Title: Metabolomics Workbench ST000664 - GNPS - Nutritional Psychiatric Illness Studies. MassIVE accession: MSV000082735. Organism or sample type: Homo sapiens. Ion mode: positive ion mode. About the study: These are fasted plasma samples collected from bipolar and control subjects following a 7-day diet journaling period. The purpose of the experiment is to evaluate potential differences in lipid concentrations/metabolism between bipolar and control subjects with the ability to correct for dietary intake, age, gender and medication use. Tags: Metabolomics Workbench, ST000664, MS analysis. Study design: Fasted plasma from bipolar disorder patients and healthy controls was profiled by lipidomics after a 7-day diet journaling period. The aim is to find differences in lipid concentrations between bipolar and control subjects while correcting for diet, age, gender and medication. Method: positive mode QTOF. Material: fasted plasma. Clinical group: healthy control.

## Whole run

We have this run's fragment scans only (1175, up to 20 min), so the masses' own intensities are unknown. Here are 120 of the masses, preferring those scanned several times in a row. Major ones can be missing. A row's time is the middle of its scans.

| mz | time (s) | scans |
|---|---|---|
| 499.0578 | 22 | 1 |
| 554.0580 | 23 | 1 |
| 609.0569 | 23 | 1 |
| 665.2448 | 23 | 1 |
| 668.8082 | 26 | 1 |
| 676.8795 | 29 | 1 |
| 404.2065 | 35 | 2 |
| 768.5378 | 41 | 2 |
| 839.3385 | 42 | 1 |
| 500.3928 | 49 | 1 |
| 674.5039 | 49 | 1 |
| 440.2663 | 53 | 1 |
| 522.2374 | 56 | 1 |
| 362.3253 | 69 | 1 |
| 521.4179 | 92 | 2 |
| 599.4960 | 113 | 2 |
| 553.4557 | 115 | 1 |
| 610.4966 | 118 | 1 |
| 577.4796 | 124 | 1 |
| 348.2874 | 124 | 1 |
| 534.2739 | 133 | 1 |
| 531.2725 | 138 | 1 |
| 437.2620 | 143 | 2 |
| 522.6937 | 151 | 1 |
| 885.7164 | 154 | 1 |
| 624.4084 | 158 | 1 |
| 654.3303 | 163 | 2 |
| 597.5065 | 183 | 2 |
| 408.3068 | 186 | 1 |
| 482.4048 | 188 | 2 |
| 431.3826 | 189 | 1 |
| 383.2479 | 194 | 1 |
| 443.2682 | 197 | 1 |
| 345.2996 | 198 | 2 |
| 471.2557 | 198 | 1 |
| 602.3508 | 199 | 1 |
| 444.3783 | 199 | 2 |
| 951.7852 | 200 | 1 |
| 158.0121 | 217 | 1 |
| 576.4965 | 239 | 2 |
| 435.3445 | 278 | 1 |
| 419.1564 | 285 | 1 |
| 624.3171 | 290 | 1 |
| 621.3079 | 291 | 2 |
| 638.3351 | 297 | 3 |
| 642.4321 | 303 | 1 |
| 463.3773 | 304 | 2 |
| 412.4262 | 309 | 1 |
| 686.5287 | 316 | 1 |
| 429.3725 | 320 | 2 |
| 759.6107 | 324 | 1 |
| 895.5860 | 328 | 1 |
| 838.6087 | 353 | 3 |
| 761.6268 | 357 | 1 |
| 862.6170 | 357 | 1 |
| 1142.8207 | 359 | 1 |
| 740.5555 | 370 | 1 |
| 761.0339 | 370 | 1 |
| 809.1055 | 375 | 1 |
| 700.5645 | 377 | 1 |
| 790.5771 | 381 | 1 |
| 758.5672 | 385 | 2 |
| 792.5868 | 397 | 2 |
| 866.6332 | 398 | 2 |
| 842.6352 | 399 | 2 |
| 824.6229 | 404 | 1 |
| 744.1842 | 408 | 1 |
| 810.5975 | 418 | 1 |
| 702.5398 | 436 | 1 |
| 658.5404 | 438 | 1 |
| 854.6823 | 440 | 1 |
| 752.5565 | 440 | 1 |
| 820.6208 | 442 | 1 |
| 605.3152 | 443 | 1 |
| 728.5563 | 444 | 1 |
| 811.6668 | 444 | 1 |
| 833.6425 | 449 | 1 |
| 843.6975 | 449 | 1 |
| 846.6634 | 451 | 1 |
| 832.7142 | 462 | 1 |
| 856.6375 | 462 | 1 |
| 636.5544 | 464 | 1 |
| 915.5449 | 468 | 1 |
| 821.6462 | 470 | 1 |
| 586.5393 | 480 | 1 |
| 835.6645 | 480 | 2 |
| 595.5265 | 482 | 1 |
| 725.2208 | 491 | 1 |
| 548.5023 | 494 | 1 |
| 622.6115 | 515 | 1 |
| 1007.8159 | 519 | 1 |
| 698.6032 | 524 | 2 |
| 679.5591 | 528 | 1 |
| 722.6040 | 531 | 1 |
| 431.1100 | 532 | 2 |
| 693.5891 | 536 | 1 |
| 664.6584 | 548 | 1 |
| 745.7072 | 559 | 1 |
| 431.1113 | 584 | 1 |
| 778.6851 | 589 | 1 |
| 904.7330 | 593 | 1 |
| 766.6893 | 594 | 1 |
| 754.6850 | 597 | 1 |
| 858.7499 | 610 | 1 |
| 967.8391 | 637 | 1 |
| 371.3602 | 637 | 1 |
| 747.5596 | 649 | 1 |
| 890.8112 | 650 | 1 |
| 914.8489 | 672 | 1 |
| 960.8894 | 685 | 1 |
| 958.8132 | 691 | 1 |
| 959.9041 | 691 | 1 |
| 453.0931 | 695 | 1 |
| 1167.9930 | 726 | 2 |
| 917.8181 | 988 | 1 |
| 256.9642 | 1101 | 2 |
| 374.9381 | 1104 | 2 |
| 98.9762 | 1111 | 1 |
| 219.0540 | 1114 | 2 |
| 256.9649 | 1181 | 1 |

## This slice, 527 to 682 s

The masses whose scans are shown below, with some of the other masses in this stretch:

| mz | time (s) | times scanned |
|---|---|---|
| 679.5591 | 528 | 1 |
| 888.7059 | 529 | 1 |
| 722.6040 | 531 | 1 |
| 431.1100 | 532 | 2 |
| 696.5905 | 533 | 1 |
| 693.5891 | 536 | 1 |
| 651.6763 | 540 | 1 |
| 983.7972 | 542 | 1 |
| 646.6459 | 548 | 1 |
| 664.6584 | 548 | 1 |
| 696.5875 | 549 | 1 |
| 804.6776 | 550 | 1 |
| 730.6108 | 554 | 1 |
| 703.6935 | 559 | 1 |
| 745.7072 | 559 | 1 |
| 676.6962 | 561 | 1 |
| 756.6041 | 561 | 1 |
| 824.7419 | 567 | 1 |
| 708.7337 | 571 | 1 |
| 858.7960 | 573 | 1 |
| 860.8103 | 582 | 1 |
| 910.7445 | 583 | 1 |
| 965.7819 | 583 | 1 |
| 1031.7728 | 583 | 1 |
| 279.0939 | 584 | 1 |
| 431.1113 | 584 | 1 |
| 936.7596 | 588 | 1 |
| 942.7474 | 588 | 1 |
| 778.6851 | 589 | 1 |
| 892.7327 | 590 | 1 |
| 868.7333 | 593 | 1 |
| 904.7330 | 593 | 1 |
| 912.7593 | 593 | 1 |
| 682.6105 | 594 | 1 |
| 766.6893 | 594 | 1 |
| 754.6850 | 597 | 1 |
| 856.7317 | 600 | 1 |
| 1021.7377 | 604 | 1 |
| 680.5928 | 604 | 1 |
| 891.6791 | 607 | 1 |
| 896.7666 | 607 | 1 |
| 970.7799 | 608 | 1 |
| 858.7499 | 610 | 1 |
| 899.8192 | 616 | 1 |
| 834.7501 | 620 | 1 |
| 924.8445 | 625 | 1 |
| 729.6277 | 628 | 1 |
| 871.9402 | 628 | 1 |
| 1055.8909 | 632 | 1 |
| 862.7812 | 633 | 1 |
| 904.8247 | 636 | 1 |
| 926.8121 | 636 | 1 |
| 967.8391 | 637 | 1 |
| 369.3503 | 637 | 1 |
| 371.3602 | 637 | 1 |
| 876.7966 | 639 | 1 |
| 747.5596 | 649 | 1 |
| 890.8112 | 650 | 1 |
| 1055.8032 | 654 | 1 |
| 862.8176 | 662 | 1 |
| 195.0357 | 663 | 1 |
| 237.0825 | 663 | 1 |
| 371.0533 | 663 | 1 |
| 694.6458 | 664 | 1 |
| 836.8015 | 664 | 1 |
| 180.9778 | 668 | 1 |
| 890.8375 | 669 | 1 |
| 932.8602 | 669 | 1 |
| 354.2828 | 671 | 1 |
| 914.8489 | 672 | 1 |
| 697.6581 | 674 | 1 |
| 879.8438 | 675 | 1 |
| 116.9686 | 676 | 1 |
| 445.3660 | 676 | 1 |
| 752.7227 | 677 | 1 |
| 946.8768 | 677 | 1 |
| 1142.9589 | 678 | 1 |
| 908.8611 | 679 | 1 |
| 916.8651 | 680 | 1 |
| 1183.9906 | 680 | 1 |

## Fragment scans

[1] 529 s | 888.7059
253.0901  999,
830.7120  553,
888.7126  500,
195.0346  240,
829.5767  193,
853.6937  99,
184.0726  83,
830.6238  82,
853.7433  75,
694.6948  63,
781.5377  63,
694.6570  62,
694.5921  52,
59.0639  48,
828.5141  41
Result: Best ion formula, uncertain: C57H94NO6+. (p = 0.54).
Annotated peaks:
- 253.0901 = C19H11N+•
- 694.5921 = C49H76NO+
- 830.6238 = C53H84NO6+ (C4H10 lost)
- 830.7120 = C56H94O4+•
- 888.7126 = C57H94NO6+ precursor

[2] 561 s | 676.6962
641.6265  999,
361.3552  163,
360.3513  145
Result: Likely inorganic or metal-containing ion. (p = 0.80)

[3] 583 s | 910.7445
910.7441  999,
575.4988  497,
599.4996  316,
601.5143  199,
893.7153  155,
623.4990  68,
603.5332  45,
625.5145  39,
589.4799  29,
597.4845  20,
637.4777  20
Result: C57H100NO7+; most likely C57H96O7 as [M+NH4]+. No structure assigned. (p = 0.93). Class: Glycerolipids.
Annotated peaks:
- 575.4988 = C37H67O4+
- 589.4799 = C37H65O5+
- 597.4845 = C39H65O4+
- 599.4996 = C39H67O4+
- 601.5143 = C39H69O4+
- 603.5332 = C39H71O4+
- 623.4990 = C41H67O4+
- 625.5145 = C41H69O4+
- 637.4777 = C41H65O5+
- 910.7441 = C57H100NO7+ precursor

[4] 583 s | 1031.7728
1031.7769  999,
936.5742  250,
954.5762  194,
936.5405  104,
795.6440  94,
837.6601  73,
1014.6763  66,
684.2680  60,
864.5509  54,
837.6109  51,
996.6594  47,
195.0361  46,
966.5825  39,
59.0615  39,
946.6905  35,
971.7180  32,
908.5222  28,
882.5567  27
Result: Best ion formula, uncertain: C67H103N2O6+. This ion alone may not settle the call.

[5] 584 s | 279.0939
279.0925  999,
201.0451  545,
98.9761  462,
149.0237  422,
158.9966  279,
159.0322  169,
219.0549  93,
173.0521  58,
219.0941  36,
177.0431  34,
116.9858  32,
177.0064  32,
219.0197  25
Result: [M+H]+ of C18H15OP: Triphenylphosphine oxide, O=P(c1ccccc1)(c1ccccc1)c1ccccc1, or an isomer much like it.

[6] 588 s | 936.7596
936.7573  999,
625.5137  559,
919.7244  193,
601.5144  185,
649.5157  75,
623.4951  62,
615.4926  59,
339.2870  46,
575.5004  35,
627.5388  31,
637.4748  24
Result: Best ion formula, uncertain: C59H102NO7+.

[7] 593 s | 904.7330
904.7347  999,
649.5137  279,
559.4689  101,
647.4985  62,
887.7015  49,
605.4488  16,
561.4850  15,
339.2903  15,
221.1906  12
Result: The ion is C58H98NO6+. A better scan would help confirm this.

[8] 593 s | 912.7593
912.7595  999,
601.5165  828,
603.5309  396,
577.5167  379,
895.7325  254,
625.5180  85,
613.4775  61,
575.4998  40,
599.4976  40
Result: Best ion formula, uncertain: C57H102NO7+.
Annotated peaks:
- 575.4998 = C37H67O4+
- 577.5167 = C37H69O4+
- 601.5165 = C39H69O4+
- 603.5309 = C39H71O4+
- 625.5180 = C41H69O4+
- 895.7325 = C57H99O7+ (NH3 lost)
- 912.7595 = C57H102NO7+ precursor

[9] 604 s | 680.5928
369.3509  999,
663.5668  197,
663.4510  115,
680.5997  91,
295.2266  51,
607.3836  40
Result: C45H78NO3+; most likely C45H74O3 as [M+NH4]+. No structure assigned. (p = 0.99). Class: Steroids and steroid derivatives.
Annotated peaks:
- 295.2266 = C18H31O3+
- 369.3509 = C27H45+
- 663.5668 = C45H75O3+ (NH3 lost)
- 680.5997 = C45H78NO3+ precursor

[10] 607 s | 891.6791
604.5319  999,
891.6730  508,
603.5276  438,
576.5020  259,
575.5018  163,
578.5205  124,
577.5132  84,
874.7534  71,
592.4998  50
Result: Best ion formula, uncertain: C55H96KO6+.
Annotated peaks:
- 575.5018 = C37H67O4+
- 576.5020 = C39H69K+•
- 577.5132 = C39H70K+
- 578.5205 = C39H71K+•
- 603.5276 = C41H72K+
- 604.5319 = C41H73K+•
- 891.6730 = C55H96KO6+ precursor

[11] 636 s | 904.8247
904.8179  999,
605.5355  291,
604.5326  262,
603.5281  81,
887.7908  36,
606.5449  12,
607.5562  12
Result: No formula scored well. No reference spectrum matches.

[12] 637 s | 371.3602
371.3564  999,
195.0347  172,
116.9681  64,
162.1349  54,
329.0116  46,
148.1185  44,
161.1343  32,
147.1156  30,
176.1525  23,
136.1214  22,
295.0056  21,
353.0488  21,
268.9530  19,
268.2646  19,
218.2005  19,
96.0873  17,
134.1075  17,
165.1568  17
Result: No formula scored well. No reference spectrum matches.

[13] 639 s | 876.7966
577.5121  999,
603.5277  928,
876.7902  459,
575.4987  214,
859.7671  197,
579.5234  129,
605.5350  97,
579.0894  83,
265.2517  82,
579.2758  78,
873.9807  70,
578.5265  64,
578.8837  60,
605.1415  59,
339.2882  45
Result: The ion is C55H106NO6+. A better scan would help confirm this.

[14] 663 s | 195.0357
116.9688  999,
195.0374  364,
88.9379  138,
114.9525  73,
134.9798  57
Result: Likely inorganic or metal-containing ion. (p = 0.80)

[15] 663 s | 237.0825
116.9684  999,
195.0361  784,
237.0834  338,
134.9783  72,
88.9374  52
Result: Likely inorganic or metal-containing ion. (p = 0.93)

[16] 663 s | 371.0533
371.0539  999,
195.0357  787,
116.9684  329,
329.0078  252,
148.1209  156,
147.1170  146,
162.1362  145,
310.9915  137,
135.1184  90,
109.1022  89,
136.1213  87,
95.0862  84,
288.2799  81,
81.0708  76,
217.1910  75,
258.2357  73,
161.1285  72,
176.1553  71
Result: Likely metal adduct ion. A better scan would help confirm this. (p = 0.72)

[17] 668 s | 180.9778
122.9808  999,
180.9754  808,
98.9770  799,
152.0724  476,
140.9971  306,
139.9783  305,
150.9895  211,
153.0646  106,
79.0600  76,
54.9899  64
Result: Likely inorganic or metal-containing ion. (p = 0.80)

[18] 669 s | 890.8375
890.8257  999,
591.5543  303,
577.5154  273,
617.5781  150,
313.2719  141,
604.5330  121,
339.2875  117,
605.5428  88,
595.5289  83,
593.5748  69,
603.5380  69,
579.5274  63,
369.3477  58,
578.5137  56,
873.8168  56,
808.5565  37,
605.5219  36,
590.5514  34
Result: Best ion formula, uncertain: C57H110NO5+. The selected precursor is its M+2 isotope peak. (p = 0.60)

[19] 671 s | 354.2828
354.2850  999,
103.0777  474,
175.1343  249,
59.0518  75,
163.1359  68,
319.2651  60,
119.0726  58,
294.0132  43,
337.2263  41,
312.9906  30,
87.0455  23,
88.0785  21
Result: The ion is C17H40NO6+. A better scan would help confirm this.

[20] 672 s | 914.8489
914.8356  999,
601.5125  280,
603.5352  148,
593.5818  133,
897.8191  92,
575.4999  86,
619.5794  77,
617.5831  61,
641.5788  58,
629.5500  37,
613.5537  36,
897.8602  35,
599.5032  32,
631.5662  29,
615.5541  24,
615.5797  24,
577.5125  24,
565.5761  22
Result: Best ion formula, uncertain: C59H112NO5+.

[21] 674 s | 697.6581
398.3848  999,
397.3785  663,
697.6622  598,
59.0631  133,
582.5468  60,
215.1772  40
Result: Best ion formula, uncertain: C46H85N2O2+. This ion alone may not settle the call. (p = 0.62).
Annotated peaks:
- 397.3785 = C24H49N2O2+
- 697.6622 = C46H85N2O2+ precursor

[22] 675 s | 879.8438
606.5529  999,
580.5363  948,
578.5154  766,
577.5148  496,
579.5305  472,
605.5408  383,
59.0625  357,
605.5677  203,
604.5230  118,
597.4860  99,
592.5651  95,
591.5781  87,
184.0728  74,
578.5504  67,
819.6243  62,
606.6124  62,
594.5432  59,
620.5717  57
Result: The ion is C55H111N2O5+. This ion alone may not settle the call.

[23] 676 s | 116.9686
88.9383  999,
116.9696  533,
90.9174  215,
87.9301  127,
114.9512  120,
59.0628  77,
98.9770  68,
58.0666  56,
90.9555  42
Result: Likely inorganic or metal-containing ion. (p = 0.80)

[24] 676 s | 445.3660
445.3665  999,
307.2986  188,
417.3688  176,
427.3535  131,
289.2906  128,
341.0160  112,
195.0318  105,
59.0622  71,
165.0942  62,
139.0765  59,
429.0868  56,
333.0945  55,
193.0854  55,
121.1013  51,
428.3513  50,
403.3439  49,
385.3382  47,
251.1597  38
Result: Best ion formula, uncertain: C29H49O3+. A better scan would help confirm this.

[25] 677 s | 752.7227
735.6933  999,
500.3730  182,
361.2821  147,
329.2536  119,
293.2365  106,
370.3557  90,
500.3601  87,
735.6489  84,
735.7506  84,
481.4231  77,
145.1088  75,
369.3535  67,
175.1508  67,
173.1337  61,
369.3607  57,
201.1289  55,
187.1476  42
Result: Best ion formula, uncertain: C51H94NO2+.

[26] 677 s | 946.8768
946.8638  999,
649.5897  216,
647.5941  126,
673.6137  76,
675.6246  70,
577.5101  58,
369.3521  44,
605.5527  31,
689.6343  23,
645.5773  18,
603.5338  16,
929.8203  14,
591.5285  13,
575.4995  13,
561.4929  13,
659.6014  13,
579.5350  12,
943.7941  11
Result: The ion is C60H116NO6+. A better scan would help confirm this. (p = 0.98).
Annotated peaks:
- 369.3521 = C27H45+
- 575.4995 = C37H67O4+
- 577.5101 = C36H67NO4+•
- 579.5350 = C37H71O4+
- 603.5338 = C39H71O4+
- 605.5527 = C39H73O4+
- 645.5773 = C42H77O4+
- 647.5941 = C42H79O4+
- 659.6014 = C43H79O4+
- 673.6137 = C44H81O4+
- 675.6246 = C44H83O4+
- 689.6343 = C44H83NO4+•

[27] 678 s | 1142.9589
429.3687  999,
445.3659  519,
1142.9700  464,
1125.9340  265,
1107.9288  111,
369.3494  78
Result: Losses from the precursor: NH3 to 1125.9340, H2O + NH3 to 1107.9288. No formula scored well. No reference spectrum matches.

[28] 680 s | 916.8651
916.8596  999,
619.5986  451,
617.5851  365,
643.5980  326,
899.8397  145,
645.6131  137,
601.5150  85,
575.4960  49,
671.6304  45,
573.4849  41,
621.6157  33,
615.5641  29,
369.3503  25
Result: Losses from the precursor: NH3 to 899.8397. No formula scored well. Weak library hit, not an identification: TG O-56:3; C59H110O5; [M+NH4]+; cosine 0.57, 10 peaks. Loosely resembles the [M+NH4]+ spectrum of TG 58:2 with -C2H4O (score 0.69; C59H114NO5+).

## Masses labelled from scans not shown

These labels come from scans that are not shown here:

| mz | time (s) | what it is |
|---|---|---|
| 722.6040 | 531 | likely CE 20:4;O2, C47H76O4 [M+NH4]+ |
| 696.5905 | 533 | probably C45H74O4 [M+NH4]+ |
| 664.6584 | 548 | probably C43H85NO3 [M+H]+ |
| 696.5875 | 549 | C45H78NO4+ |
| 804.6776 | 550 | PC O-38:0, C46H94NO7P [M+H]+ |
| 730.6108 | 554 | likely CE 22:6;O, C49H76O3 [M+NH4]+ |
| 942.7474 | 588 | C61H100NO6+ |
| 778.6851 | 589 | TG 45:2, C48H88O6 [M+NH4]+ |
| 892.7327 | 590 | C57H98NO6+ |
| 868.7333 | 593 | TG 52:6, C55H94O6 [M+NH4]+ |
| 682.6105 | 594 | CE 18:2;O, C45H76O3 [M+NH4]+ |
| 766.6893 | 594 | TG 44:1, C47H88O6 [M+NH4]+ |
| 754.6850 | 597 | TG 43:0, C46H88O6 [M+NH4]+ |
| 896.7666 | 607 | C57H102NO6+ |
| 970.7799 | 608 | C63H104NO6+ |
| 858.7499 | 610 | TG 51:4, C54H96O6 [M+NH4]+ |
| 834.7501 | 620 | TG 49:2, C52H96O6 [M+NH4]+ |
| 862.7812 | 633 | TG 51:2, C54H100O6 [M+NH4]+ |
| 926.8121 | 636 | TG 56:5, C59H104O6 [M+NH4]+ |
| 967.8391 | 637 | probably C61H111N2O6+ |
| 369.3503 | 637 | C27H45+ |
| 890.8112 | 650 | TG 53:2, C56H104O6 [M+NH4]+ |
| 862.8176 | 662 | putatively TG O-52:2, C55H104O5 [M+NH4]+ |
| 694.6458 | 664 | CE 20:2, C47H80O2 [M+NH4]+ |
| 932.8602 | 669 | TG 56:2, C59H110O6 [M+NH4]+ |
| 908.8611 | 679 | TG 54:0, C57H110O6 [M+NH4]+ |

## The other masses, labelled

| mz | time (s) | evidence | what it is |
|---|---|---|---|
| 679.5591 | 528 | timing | probably [M+H]+ of the molecule that gives 696.5905 (C45H74O4) |
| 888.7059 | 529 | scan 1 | tentatively C57H94NO6+ |
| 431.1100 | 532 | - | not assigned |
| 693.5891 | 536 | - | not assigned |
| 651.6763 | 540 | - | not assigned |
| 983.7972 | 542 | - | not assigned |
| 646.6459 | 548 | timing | probably [M+H-H2O]+ of the molecule that gives 664.6584 (C43H85NO3) |
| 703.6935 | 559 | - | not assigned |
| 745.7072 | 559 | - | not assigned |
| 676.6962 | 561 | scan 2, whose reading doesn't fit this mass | not assigned |
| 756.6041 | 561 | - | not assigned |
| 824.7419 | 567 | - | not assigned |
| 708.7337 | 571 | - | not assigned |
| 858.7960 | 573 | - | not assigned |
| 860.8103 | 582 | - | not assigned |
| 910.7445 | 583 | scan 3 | probably C57H96O7 [M+NH4]+ |
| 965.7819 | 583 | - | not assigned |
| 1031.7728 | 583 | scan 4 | tentatively C67H103N2O6+ |
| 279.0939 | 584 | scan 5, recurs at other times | likely Triphenylphosphine oxide or an isomer, C18H15OP [M+H]+, usually a lab contaminant (perhaps background, or a peak's tail) |
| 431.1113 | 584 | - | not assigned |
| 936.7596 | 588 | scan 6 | tentatively C59H102NO7+ |
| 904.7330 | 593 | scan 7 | probably C58H98NO6+ |
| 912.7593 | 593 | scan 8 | tentatively C57H102NO7+ |
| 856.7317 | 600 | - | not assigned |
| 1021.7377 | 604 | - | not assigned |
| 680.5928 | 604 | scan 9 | probably C45H74O3 [M+NH4]+ |
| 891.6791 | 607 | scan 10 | tentatively C55H96KO6+ |
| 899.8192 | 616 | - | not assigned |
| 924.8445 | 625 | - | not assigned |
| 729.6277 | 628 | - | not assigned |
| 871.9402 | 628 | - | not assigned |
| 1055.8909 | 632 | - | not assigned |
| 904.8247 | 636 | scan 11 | not assigned |
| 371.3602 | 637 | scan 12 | not assigned |
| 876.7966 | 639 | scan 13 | probably C55H106NO6+ |
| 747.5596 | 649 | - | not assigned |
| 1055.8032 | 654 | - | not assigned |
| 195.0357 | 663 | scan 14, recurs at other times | probably an inorganic or metal-containing ion (perhaps background, or a peak's tail) |
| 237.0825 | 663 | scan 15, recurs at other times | probably an inorganic or metal-containing ion (perhaps background, or a peak's tail) |
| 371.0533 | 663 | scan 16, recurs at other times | probably a metal adduct ion (perhaps background, or a peak's tail) |
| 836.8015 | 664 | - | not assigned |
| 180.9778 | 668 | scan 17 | probably an inorganic or metal-containing ion |
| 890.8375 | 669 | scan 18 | perhaps an isotope peak of C57H110NO5+ |
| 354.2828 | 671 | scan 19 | probably C17H40NO6+ |
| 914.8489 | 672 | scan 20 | tentatively C59H112NO5+ |
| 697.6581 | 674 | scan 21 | tentatively C46H85N2O2+ |
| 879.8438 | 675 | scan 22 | probably C55H111N2O5+ |
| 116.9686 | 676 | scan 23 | probably an inorganic or metal-containing ion |
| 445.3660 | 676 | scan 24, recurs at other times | tentatively C29H49O3+ (perhaps background, or a peak's tail) |
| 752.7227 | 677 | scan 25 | tentatively C51H94NO2+ |
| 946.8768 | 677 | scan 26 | probably C60H116NO6+ |
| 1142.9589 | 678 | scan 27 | not assigned |
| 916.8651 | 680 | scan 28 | not assigned |
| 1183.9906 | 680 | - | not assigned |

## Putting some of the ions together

- At 533 s, 2 masses probably come from one molecule, C45H74O4: 696.5905 [M+NH4]+ and 679.5591 [M+H]+.
- At 548 s, 2 masses probably come from one molecule, C43H85NO3: 664.6584 [M+H]+ and 646.6459 [M+H-H2O]+.